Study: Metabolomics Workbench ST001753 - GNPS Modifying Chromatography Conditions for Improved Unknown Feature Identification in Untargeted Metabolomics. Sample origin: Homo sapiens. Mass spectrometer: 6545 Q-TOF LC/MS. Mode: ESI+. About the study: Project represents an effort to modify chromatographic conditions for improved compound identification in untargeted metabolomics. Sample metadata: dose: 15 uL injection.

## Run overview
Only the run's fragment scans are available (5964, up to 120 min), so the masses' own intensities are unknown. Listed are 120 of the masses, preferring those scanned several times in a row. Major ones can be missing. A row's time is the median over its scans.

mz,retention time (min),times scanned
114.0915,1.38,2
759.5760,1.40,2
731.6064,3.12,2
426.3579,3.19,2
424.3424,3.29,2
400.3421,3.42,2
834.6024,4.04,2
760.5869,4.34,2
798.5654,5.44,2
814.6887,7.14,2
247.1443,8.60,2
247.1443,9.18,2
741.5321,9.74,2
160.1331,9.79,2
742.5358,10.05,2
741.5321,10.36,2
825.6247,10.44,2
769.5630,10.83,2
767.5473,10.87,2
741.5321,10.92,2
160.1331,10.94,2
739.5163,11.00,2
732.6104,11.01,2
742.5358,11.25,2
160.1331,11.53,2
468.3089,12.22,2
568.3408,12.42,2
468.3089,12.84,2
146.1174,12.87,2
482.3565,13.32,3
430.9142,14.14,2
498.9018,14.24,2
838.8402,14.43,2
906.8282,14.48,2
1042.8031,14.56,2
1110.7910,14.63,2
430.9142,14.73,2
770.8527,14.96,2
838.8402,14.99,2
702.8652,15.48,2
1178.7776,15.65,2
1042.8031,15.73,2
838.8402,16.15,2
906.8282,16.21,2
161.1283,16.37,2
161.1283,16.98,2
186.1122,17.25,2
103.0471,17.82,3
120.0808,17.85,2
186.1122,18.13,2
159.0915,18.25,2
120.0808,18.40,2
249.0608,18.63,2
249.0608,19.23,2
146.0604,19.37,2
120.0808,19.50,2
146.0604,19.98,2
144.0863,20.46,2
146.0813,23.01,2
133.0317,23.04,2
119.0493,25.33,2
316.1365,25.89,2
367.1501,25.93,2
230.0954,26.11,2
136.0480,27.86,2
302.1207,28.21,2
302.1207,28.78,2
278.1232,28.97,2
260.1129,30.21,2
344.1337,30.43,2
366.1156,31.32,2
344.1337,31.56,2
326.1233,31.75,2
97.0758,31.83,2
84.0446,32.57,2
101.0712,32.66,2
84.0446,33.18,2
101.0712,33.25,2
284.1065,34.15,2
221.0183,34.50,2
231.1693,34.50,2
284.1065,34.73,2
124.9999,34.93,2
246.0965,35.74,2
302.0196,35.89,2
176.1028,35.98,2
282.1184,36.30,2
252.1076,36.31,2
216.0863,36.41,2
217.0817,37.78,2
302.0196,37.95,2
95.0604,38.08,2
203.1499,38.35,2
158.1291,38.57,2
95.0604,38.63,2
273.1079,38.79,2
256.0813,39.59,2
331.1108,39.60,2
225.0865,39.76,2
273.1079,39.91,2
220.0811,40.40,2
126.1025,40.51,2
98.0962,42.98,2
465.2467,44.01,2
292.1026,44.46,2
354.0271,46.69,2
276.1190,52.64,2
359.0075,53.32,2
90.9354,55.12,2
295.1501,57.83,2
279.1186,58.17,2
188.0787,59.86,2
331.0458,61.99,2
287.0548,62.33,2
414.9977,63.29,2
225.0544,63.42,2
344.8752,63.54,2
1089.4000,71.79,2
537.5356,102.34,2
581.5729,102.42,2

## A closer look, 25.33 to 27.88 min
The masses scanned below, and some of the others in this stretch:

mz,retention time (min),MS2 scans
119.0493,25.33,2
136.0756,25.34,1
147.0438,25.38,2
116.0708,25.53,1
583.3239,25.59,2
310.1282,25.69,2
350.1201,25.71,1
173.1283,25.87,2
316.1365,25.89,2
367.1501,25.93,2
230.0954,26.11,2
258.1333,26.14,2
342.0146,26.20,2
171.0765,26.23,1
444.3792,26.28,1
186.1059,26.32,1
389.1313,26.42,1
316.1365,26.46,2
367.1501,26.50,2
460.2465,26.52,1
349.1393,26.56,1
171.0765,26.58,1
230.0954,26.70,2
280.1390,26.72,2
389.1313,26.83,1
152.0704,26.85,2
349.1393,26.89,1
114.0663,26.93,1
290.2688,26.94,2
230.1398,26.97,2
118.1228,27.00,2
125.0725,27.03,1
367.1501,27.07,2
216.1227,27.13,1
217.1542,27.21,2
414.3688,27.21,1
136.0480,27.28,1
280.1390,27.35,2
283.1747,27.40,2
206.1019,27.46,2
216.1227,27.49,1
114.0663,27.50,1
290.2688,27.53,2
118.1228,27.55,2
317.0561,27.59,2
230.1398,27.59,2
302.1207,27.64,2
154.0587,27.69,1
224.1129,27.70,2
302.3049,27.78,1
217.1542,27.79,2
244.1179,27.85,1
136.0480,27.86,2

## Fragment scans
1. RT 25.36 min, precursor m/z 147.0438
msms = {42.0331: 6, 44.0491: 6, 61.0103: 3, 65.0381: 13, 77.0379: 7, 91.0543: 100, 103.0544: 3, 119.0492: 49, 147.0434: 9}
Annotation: Ion formula C9H7O2+; adduct and structure open. Estimated probability 1.00.
Annotated peaks:
- m/z 147.0434 C9H7O2+ (precursor)
- m/z 119.0492 C8H7O+
- m/z 91.0543 C7H7+
- m/z 77.0379 C6H5+
- m/z 65.0381 C5H5+

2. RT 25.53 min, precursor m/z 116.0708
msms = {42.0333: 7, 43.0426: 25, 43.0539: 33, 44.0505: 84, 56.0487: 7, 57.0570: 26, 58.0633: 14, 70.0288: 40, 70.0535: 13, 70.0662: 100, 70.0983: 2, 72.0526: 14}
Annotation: Ion formula C5H10NO2+; adduct and structure open. A better scan would help confirm this.

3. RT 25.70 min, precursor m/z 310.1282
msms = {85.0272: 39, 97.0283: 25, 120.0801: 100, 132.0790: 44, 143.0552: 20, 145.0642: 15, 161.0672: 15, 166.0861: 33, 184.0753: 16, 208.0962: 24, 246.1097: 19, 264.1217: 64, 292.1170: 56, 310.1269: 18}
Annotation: C15H20NO6+; most likely C15H19NO6 as [M+H]+. No structure assigned. Estimated probability 0.84. Class: Carboxylic acids and derivatives.
Annotated peaks:
- m/z 310.1269 C15H20NO6+ (precursor)
- m/z 292.1170 C15H18NO5+
- m/z 264.1217 C14H18NO4+
- m/z 208.0962 C11H14NO3+
- m/z 184.0753 C12H10NO+
- m/z 166.0861 C9H12NO2+
- m/z 145.0642 C10H9O+
- m/z 120.0801 C8H10N+
- m/z 97.0283 C5H5O2+

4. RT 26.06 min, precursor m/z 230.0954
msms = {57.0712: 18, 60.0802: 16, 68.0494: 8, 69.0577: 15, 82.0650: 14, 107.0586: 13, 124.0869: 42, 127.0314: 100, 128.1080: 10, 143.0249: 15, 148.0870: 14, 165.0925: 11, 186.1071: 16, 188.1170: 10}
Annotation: Ion formula C9H16N3O2S+; adduct and structure open. Estimated probability 0.93. Class: Carboxylic acids and derivatives. A better scan would help confirm this.
Annotated peaks:
- m/z 148.0870 C8H10N3+
- m/z 127.0314 C5H7N2S+
- m/z 124.0869 C6H10N3+
- m/z 82.0650 C5H8N+
- m/z 68.0494 C4H6N+
- m/z 60.0802 C3H10N+

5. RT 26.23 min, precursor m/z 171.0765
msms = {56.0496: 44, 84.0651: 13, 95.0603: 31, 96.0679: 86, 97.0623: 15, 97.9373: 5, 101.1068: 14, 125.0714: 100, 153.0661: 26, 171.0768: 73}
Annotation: C7H11N2O3+; most likely C7H10N2O3 as [M+H]+. No structure assigned. Estimated probability 0.96.
Annotated peaks:
- m/z 171.0768 C7H11N2O3+ (precursor)
- m/z 153.0661 C7H9N2O2+
- m/z 125.0714 C6H9N2O+
- m/z 95.0603 C5H7N2+
- m/z 56.0496 C3H6N+
Structure candidates for C7H10N2O3 [M+H]+, most likely first:
- 34% 1-methyl-5-imidazolelactic acid, Cn1cncc1CC(O)C(=O)O
- 66% something else

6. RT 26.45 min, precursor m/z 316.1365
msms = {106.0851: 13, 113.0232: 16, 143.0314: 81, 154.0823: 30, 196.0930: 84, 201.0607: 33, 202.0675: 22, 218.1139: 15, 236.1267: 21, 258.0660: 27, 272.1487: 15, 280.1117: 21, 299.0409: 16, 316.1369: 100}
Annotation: C12H23NNaO7+; most likely C12H23NO7 as [M+Na]+. No structure assigned. Estimated probability 0.95.
Annotated peaks:
- m/z 316.1369 C12H23NNaO7+ (precursor)
- m/z 236.1267 C11H19NNaO3+
- m/z 202.0675 C6H13NNaO5+
- m/z 143.0314 C4H8NaO4+
- m/z 113.0232 C5H5O3+
Structure candidates for C12H23NO7 [M+Na]+, most likely first:
- 9% CC(C)CC(NC(C=O)C(O)C(O)C(O)CO)C(=O)O
- 8% CCC(C)C(NC(C=O)C(O)C(O)C(O)CO)C(=O)O (in silico)
- 83% something else

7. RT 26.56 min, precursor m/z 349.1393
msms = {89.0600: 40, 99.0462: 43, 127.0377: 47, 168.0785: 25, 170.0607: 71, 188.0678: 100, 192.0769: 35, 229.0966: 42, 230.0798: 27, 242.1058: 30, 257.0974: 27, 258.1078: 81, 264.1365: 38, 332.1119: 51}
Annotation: Ion formula C17H21N2O6+; adduct and structure open. Estimated probability 0.95.
Annotated peaks:
- m/z 332.1119 C17H18NO6+
- m/z 264.1365 C15H20O4+•
- m/z 242.1058 C14H14N2O2+•
- m/z 230.0798 C13H12NO3+
- m/z 229.0966 C13H13N2O2+
- m/z 192.0769 C11H12O3+•
- m/z 170.0607 C11H8NO+
- m/z 168.0785 C9H12O3+•
- m/z 89.0600 C4H9O2+

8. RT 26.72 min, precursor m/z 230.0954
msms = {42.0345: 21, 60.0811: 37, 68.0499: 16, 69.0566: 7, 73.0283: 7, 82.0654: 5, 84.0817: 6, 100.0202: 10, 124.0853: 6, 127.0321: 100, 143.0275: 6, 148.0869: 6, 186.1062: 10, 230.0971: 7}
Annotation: Tentative: Ergothioneine (C9H15N3O2S, [M+H]+), S=c1[nH]cc(CC(C(=O)[O-])[N+](C)(C)C)[nH]1, or a close isomer. Belongs to Organic acids and derivatives / Carboxylic acids and derivatives.
Annotated peaks:
- m/z 230.0971 C9H16N3O2S+ (precursor)
- m/z 186.1062 C8H16N3S+
- m/z 143.0275 C5H7N2OS+
- m/z 127.0321 C5H7N2S+
- m/z 68.0499 C4H6N+
- m/z 60.0811 C3H10N+
- m/z 42.0345 C2H4N+

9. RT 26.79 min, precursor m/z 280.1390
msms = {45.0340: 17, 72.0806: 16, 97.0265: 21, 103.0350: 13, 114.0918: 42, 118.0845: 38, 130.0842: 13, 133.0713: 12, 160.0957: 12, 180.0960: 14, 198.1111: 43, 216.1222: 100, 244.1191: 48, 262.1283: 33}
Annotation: C11H22NO7+; most likely C11H21NO7 as [M+H]+. No structure assigned. Estimated probability 0.83. Class: Carboxylic acids and derivatives.
Annotated peaks:
- m/z 262.1283 C11H20NO6+
- m/z 244.1191 C11H18NO5+
- m/z 216.1222 C10H18NO4+
- m/z 160.0957 C7H14NO3+
- m/z 114.0918 C6H12NO+
- m/z 72.0806 C4H10N+
- m/z 45.0340 C2H5O+
Structure candidates for C11H21NO7 [M+H]+, most likely first:
- 19% CC(C)C(NCC(=O)C(O)C(O)C(O)CO)C(=O)O
- 18% N-(1-deoxy-fructopyranos-1-yl)-valine betaine, CC(C)C(NCC1(O)OCC(O)C(O)C1O)C(=O)O
- 9% N-(1-Deoxy-1-fructosyl)valine, CC(C)C(NCC1(O)OC(CO)C(O)C1O)C(=O)O
- 54% something else

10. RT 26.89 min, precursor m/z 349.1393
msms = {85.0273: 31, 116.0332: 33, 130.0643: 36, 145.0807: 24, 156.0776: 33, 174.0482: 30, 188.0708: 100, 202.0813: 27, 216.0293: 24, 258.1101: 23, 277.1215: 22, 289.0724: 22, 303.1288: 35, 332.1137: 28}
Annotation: Tentative composition C17H21N2O6+. Estimated probability 0.57.
Annotated peaks:
- m/z 332.1137 C17H18NO6+
- m/z 258.1101 C12H18O6+•
- m/z 216.0293 C11H6NO4+
- m/z 188.0708 C11H10NO2+
- m/z 130.0643 C9H8N+
- m/z 116.0332 C4H6NO3+

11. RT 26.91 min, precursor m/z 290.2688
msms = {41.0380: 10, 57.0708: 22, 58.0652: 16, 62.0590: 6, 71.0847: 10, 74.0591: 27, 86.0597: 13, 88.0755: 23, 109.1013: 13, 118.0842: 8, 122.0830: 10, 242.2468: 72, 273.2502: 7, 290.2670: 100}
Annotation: [M+H]+ of C16H35NO3; a weak lead is N,N-bis(2-hydroxyethyl)dodecan-1-amine oxide, CCCCCCCCCCCC[N+]([O-])(CCO)CCO or something close to it. Estimated probability 0.51. Class: Organonitrogen compounds.
Annotated peaks:
- m/z 290.2670 C16H36NO3+ (precursor)
- m/z 242.2468 C15H32NO+
- m/z 109.1013 C8H13+
- m/z 88.0755 C4H10NO+
- m/z 86.0597 C4H8NO+
- m/z 74.0591 C3H8NO+
- m/z 71.0847 C5H11+
- m/z 58.0652 C3H8N+
- m/z 57.0708 C4H9+
- m/z 41.0380 C3H5+
Structure candidates for C16H35NO3 [M+H]+, most likely first:
- 29% N,N-bis(2-hydroxyethyl)dodecan-1-amine oxide, CCCCCCCCCCCC[N+]([O-])(CCO)CCO
- 71% something else

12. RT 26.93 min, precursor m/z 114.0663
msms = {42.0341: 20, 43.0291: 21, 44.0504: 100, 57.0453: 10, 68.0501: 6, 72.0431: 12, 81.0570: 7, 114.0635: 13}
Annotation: [M+H]+ of C4H7N3O; best candidate, uncertain: Creatinine, CN1CC(=O)NC1=N. A better scan would help confirm this. Estimated probability 0.54.
Annotated peaks:
- m/z 57.0453 C2H5N2+
- m/z 44.0504 C2H6N+
- m/z 42.0341 C2H4N+
Structure candidates for C4H7N3O [M+H]+, most likely first:
- 54% Creatinine, CN1CC(=O)NC1=N
- 8% Cc1[nH]c(N)nc1O (in silico)
- 38% something else

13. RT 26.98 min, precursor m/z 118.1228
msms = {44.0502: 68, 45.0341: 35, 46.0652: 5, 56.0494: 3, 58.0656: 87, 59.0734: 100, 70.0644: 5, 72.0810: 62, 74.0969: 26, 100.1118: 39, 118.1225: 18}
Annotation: Likely N,N-Diethylethanolamine, CCN(CC)CCO (C6H15NO, [M+H]+). Estimated probability 0.80. Class: Organonitrogen compounds.
Annotated peaks:
- m/z 118.1225 C6H16NO+ (precursor)
- m/z 100.1118 C6H14N+
- m/z 74.0969 C4H12N+
- m/z 72.0810 C4H10N+
- m/z 70.0644 C4H8N+
- m/z 58.0656 C3H8N+
- m/z 46.0652 C2H8N+
- m/z 45.0341 C2H5O+
- m/z 44.0502 C2H6N+
Structure candidates for C6H15NO [M+H]+, most likely first:
- 80% N,N-Diethylethanolamine, CCN(CC)CCO
- 20% something else

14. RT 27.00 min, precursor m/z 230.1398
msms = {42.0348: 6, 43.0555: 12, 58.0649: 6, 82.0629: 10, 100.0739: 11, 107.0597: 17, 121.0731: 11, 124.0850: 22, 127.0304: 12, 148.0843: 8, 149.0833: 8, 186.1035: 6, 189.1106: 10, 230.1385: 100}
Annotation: Ion formula C12H16N5+; adduct and structure open. A better scan would help confirm this.

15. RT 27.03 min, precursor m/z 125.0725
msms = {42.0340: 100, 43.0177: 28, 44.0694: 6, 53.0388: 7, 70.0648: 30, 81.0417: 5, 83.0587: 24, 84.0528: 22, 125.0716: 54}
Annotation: By mass alone: 70.0648 C4H8N+, 53.0388 C4H5+, 43.0177 C2H3O+, 42.0340 C2H4N+. Formula: undetermined. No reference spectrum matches.

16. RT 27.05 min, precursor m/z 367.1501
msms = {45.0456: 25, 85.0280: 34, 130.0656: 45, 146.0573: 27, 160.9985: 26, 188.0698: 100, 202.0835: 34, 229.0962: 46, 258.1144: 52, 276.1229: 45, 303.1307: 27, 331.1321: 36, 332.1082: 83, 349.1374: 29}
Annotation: Tentative composition C17H23N2O7+. Estimated probability 0.59.
Annotated peaks:
- m/z 349.1374 C17H21N2O6+
- m/z 303.1307 C13H21NO7+•
- m/z 276.1229 C15H18NO4+
- m/z 229.0962 C13H13N2O2+
- m/z 188.0698 C11H10NO2+
- m/z 130.0656 C9H8N+
- m/z 85.0280 C4H5O2+

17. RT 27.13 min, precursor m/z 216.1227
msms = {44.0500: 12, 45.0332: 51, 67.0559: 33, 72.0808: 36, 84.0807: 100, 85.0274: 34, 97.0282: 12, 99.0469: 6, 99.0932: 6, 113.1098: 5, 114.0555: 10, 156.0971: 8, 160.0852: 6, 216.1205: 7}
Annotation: C10H18NO4+; most likely C10H17NO4 as [M+H]+. No structure assigned. Estimated probability 0.85.
Annotated peaks:
- m/z 216.1205 C10H18NO4+ (precursor)
- m/z 114.0555 C5H8NO2+
- m/z 97.0282 C5H5O2+
- m/z 85.0274 C4H5O2+
- m/z 84.0807 C5H10N+
- m/z 72.0808 C4H10N+
- m/z 45.0332 C2H5O+
- m/z 44.0500 C2H6N+

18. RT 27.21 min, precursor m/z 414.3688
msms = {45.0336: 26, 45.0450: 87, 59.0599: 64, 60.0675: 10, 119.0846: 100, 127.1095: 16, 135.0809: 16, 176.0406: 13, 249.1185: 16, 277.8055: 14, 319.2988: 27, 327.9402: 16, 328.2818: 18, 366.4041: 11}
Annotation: By mass alone: 135.0809 C9H11O+, 119.0846 C9H11+, 59.0599 C2H7N2+, 45.0336 C2H5O+. Ranked ion formulas (unconfirmed): C23H48N3O3+, score 0.44. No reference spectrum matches.

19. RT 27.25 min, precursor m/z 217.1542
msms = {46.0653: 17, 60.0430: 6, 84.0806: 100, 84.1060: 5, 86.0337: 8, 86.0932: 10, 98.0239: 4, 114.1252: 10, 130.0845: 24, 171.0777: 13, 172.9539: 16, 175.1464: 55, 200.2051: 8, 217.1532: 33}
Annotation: Ion formula C10H21N2O3+; adduct and structure open. A better scan would help confirm this.

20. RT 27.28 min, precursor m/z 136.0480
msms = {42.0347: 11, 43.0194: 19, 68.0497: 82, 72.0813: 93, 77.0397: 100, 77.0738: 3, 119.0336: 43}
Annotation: Ion formula C4H7N3NaO+; adduct and structure open. This ion alone may not settle the call. Much of the strong signal is not assigned to this ion.

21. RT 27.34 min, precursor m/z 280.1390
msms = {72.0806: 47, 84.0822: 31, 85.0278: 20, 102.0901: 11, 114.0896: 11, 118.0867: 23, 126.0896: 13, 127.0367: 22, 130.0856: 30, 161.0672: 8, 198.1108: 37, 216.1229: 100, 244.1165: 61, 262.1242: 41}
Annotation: C11H22NO7+; most likely C11H21NO7 as [M+H]+. No structure assigned. Estimated probability 0.95. Class: Carboxylic acids and derivatives.
Annotated peaks:
- m/z 244.1165 C11H18NO5+
- m/z 216.1229 C10H18NO4+
- m/z 130.0856 C6H12NO2+
- m/z 118.0867 C5H12NO2+
- m/z 85.0278 C4H5O2+
- m/z 72.0806 C4H10N+
Structure candidates for C11H21NO7 [M+H]+, most likely first:
- 22% CC(C)C(NCC(=O)C(O)C(O)C(O)CO)C(=O)O
- 20% N-(1-Deoxy-1-fructosyl)valine, CC(C)C(NCC1(O)OC(CO)C(O)C1O)C(=O)O
- 19% N-(1-deoxy-fructopyranos-1-yl)-valine betaine, CC(C)C(NCC1(O)OCC(O)C(O)C1O)C(=O)O
- 8% CC(C)C(NC(C=O)C(O)C(O)C(O)CO)C(=O)O
- 31% something else

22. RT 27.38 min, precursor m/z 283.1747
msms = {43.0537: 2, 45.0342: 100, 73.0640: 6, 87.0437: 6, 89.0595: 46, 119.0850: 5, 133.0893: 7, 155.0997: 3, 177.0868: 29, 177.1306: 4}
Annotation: [M+H]+ of C12H26O7; best candidate, uncertain: Hexaethylene glycol, OCCOCCOCCOCCOCCOCCO. Estimated probability 0.68. Class: Organooxygen compounds.
Annotated peaks:
- m/z 119.0850 C9H11+
- m/z 89.0595 C4H9O2+
- m/z 87.0437 C4H7O2+
- m/z 73.0640 C4H9O+
- m/z 45.0342 C2H5O+
Structure candidates for C12H26O7 [M+H]+, most likely first:
- 68% Hexaethylene glycol, OCCOCCOCCOCCOCCOCCO
- 32% something else

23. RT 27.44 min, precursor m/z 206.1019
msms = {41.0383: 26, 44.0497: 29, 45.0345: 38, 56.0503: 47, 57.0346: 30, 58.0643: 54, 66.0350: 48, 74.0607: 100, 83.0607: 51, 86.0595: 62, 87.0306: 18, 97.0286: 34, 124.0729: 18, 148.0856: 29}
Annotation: Ion formula C8H16NO5+; adduct and structure open. Estimated probability 0.92.
Annotated peaks:
- m/z 97.0286 C5H5O2+
- m/z 86.0595 C4H8NO+
- m/z 74.0607 C3H8NO+
- m/z 58.0643 C3H8N+
- m/z 56.0503 C3H6N+
- m/z 44.0497 C2H6N+
- m/z 41.0383 C3H5+
Structure candidates for C8H15NO5 [M+H]+, most likely first:
- 7% 2-amino-5-(hydroxymethyl)-4-oxaspiro[2.5]octane-6,7,8-triol, NC1CC12OC(CO)C(O)C(O)C2O
- 6% O=CC1C(O)C(O)C(O)CN1CCO
- 4% CNC1C(O)COC(O)C1OC(C)=O (in silico)
- 83% something else

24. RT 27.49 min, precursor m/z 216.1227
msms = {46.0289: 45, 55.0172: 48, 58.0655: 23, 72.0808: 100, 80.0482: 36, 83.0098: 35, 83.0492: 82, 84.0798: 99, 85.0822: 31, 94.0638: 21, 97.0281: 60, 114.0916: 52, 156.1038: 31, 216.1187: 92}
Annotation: Neutral losses: C5H8O4 to 84.0798. Ranked ion formulas (unconfirmed): C10H18NO4+, score 0.69. Assuming C10H18NO4+: fragments: 114.0916 C6H12NO+, 97.0281 C5H5O2+, 84.0798 C5H10N+, 83.0492 C5H7O+, 72.0808 C4H10N+, 58.0655 C3H8N+, 55.0172 C3H3O+, 46.0289 CH4NO+. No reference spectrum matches.

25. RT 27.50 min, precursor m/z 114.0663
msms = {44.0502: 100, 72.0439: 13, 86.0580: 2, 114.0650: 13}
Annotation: [M+H]+ of C4H7N3O; a weak lead is Creatinine, CN1CC(=O)NC1=N or something close to it. Estimated probability 0.69.
Annotated peaks:
- m/z 114.0650 C4H8N3O+ (precursor)
- m/z 72.0439 C3H6NO+
- m/z 44.0502 C2H6N+
Structure candidates for C4H7N3O [M+H]+, most likely first:
- 49% Creatinine, CN1CC(=O)NC1=N
- 51% something else

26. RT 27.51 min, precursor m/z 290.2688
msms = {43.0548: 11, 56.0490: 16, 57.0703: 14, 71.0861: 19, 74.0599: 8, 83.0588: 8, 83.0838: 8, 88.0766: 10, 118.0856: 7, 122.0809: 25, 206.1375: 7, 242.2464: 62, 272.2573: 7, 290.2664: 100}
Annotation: Neutral losses: H2O to 272.2573. Ranked ion formulas (unconfirmed): C16H36NO3+, score 0.89. Assuming C16H36NO3+: assigned product ions: 272.2573 C16H34NO2+, 242.2464 C15H32NO+, 122.0809 C4H12NO3+, 118.0856 C5H12NO2+, 88.0766 C4H10NO+, 74.0599 C3H8NO+, 71.0861 C5H11+, 57.0703 C4H9+, 56.0490 C3H6N+, 43.0548 C3H7+. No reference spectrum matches. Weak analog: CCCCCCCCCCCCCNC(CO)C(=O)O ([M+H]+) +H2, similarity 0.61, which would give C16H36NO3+.

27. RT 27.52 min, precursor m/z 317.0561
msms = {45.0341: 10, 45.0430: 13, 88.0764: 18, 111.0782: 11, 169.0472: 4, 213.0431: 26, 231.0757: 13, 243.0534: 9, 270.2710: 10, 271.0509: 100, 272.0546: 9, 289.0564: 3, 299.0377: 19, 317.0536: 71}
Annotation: Neutral losses: CH2O2 to 271.0509. By mass alone: 88.0764 C4H10NO+, 45.0341 C2H5O+. Formula: undetermined. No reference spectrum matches.

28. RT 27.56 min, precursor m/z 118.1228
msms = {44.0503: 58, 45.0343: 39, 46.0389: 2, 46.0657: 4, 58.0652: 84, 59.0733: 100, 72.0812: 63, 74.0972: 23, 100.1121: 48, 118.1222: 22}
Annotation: Likely N,N-Diethylethanolamine, CCN(CC)CCO (C6H15NO, [M+H]+). Estimated probability 0.80. Class: Organonitrogen compounds.
Annotated peaks:
- m/z 118.1222 C6H16NO+ (precursor)
- m/z 100.1121 C6H14N+
- m/z 74.0972 C4H12N+
- m/z 72.0812 C4H10N+
- m/z 58.0652 C3H8N+
- m/z 46.0657 C2H8N+
- m/z 45.0343 C2H5O+
- m/z 44.0503 C2H6N+
Structure candidates for C6H15NO [M+H]+, most likely first:
- 80% N,N-Diethylethanolamine, CCN(CC)CCO
- 20% something else

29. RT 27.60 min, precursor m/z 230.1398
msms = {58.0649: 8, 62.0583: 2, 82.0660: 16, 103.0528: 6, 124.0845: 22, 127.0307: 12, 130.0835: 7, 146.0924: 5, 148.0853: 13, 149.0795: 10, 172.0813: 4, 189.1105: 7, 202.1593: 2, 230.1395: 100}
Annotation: Ion formula C12H16N5+; adduct and structure open. A better scan would help confirm this.

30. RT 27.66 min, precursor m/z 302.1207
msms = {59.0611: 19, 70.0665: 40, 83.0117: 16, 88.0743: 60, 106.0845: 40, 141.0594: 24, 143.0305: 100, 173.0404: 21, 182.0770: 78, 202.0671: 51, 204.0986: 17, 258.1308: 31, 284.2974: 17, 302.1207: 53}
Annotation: Tentative composition C11H21NNaO7+. A better scan would help confirm this.

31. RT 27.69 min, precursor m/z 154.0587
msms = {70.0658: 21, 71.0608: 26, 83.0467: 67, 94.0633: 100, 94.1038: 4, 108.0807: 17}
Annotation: Tentative composition C4H9N3NaO2+. A better scan would help confirm this.

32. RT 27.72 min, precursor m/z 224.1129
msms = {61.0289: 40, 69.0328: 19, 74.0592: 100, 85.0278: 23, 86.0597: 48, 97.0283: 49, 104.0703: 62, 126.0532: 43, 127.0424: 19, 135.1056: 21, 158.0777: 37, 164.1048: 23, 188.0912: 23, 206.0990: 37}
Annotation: C8H18NO6+; most likely C8H17NO6 as [M+H]+. No structure assigned. Estimated probability 0.94. Class: Organooxygen compounds.
Annotated peaks:
- m/z 188.0912 C8H14NO4+
- m/z 104.0703 C4H10NO2+
- m/z 97.0283 C5H5O2+
- m/z 86.0597 C4H8NO+
- m/z 85.0278 C4H5O2+
- m/z 74.0592 C3H8NO+
- m/z 69.0328 C4H5O+
- m/z 61.0289 C2H5O2+
Structure candidates for C8H17NO6 [M+H]+, most likely first:
- 12% 3-(2-hydroxyethylamino)-6-(hydroxymethyl)oxane-2,4,5-triol, OCCNC1C(O)OC(CO)C(O)C1O
- 11% 2-(2-hydroxyethylamino)-6-(hydroxymethyl)oxane-3,4,5-triol, OCCNC1OC(CO)C(O)C(O)C1O
- 7% O=CC(NCCO)C(O)C(O)C(O)CO (in silico)
- 5% 2-aminoethyl beta-glucoside, NCCOC1OC(CO)C(O)C(O)C1O
- 3% 3-(2-aminoethoxy)-6-(hydroxymethyl)oxane-2,4,5-triol, NCCOC1C(O)OC(CO)C(O)C1O
- 62% something else

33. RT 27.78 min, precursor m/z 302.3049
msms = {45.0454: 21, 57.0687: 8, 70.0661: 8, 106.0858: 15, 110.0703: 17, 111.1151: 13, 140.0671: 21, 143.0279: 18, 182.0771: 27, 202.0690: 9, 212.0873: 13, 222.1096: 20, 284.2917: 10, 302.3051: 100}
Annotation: Tentative composition C18H40NO2+.

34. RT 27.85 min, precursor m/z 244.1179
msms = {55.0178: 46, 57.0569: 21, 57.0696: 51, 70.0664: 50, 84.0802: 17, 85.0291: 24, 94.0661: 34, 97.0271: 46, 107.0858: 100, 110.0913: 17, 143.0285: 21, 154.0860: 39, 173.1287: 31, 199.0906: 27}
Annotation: Tentative composition C11H18NO5+. A better scan would help confirm this. Estimated probability 0.84.
Annotated peaks:
- m/z 154.0860 C8H12NO2+
- m/z 107.0858 C8H11+
- m/z 85.0291 C4H5O2+
- m/z 84.0802 C5H10N+
- m/z 57.0696 C4H9+
- m/z 55.0178 C3H3O+

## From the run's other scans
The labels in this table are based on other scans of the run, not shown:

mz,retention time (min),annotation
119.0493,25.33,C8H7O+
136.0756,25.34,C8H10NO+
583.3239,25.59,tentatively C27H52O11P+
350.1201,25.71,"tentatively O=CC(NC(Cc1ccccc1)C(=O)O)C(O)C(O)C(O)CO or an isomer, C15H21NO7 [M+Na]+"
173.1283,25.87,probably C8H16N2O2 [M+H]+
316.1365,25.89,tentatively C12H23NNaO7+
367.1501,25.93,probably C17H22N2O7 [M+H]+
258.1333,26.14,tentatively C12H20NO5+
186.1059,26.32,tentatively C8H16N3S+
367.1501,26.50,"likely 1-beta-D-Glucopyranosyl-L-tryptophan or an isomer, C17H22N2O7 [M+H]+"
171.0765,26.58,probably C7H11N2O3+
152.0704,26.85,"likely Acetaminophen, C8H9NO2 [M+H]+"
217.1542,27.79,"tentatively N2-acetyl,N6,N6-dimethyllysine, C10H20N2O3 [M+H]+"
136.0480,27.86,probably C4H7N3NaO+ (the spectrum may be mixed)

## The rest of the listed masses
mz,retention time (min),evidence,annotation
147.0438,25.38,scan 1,C9H7O2+
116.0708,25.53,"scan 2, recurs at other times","probably C5H10NO2+ (perhaps background, or a peak's tail)"
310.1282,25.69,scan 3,probably C15H19NO6 [M+H]+
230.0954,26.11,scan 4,probably C9H16N3O2S+
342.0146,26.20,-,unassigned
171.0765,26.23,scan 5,probably C7H10N2O3 [M+H]+
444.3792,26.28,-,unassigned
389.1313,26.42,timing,probably [M+Na]+ of the molecule that gives 367.1501 (likely 1-beta-D-Glucopyranosyl-L-tryptophan or an isomer)
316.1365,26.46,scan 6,probably C12H23NO7 [M+Na]+
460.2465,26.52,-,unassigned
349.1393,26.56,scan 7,C17H21N2O6+
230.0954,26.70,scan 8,"tentatively Ergothioneine or an isomer, C9H15N3O2S [M+H]+"
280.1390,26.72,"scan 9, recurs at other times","probably C11H21NO7 [M+H]+ (perhaps background, or a peak's tail)"
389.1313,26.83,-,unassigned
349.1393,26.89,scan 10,tentatively C17H21N2O6+
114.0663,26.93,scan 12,"tentatively Creatinine, C4H7N3O [M+H]+"
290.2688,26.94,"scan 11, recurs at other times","tentatively N,N-bis(2-hydroxyethyl)dodecan-1-amine oxide or an isomer, C16H35NO3 [M+H]+, usually a lab contaminant (perhaps background, or a peak's tail)"
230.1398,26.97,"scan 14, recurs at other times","probably C12H16N5+ (perhaps background, or a peak's tail)"
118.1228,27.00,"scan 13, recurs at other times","likely N,N-Diethylethanolamine, C6H15NO [M+H]+, usually a lab contaminant (perhaps background, or a peak's tail)"
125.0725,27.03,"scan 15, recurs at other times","unassigned (perhaps background, or a peak's tail)"
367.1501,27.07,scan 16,tentatively C17H23N2O7+
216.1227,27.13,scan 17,probably C10H17NO4 [M+H]+
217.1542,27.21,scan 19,probably C10H21N2O3+
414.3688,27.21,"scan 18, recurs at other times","unassigned (perhaps background, or a peak's tail)"
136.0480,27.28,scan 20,probably C4H7N3NaO+ (the spectrum may be mixed)
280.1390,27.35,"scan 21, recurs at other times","probably C11H21NO7 [M+H]+ (perhaps background, or a peak's tail)"
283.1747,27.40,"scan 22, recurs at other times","tentatively Hexaethylene glycol, C12H26O7 [M+H]+, usually a lab contaminant (perhaps background, or a peak's tail)"
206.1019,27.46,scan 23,C8H16NO5+
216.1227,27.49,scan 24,unassigned
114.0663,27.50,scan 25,"tentatively Creatinine or an isomer, C4H7N3O [M+H]+"
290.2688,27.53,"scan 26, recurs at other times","unassigned (perhaps background, or a peak's tail)"
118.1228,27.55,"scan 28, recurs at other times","likely N,N-Diethylethanolamine, C6H15NO [M+H]+, usually a lab contaminant (perhaps background, or a peak's tail)"
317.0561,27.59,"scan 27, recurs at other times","unassigned (perhaps background, or a peak's tail)"
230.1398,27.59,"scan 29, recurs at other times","probably C12H16N5+ (perhaps background, or a peak's tail)"
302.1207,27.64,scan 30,tentatively C11H21NNaO7+
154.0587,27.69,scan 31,tentatively C4H9N3NaO2+
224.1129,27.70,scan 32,probably C8H17NO6 [M+H]+
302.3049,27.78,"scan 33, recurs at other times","tentatively C18H40NO2+ (perhaps background, or a peak's tail)"
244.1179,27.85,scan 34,tentatively C11H18NO5+

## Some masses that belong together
- At 26.50 min, 2 masses probably come from one molecule, likely 1-beta-D-Glucopyranosyl-L-tryptophan or an isomer (C17H22N2O7): 367.1501 [M+H]+ and 389.1313 [M+Na]+.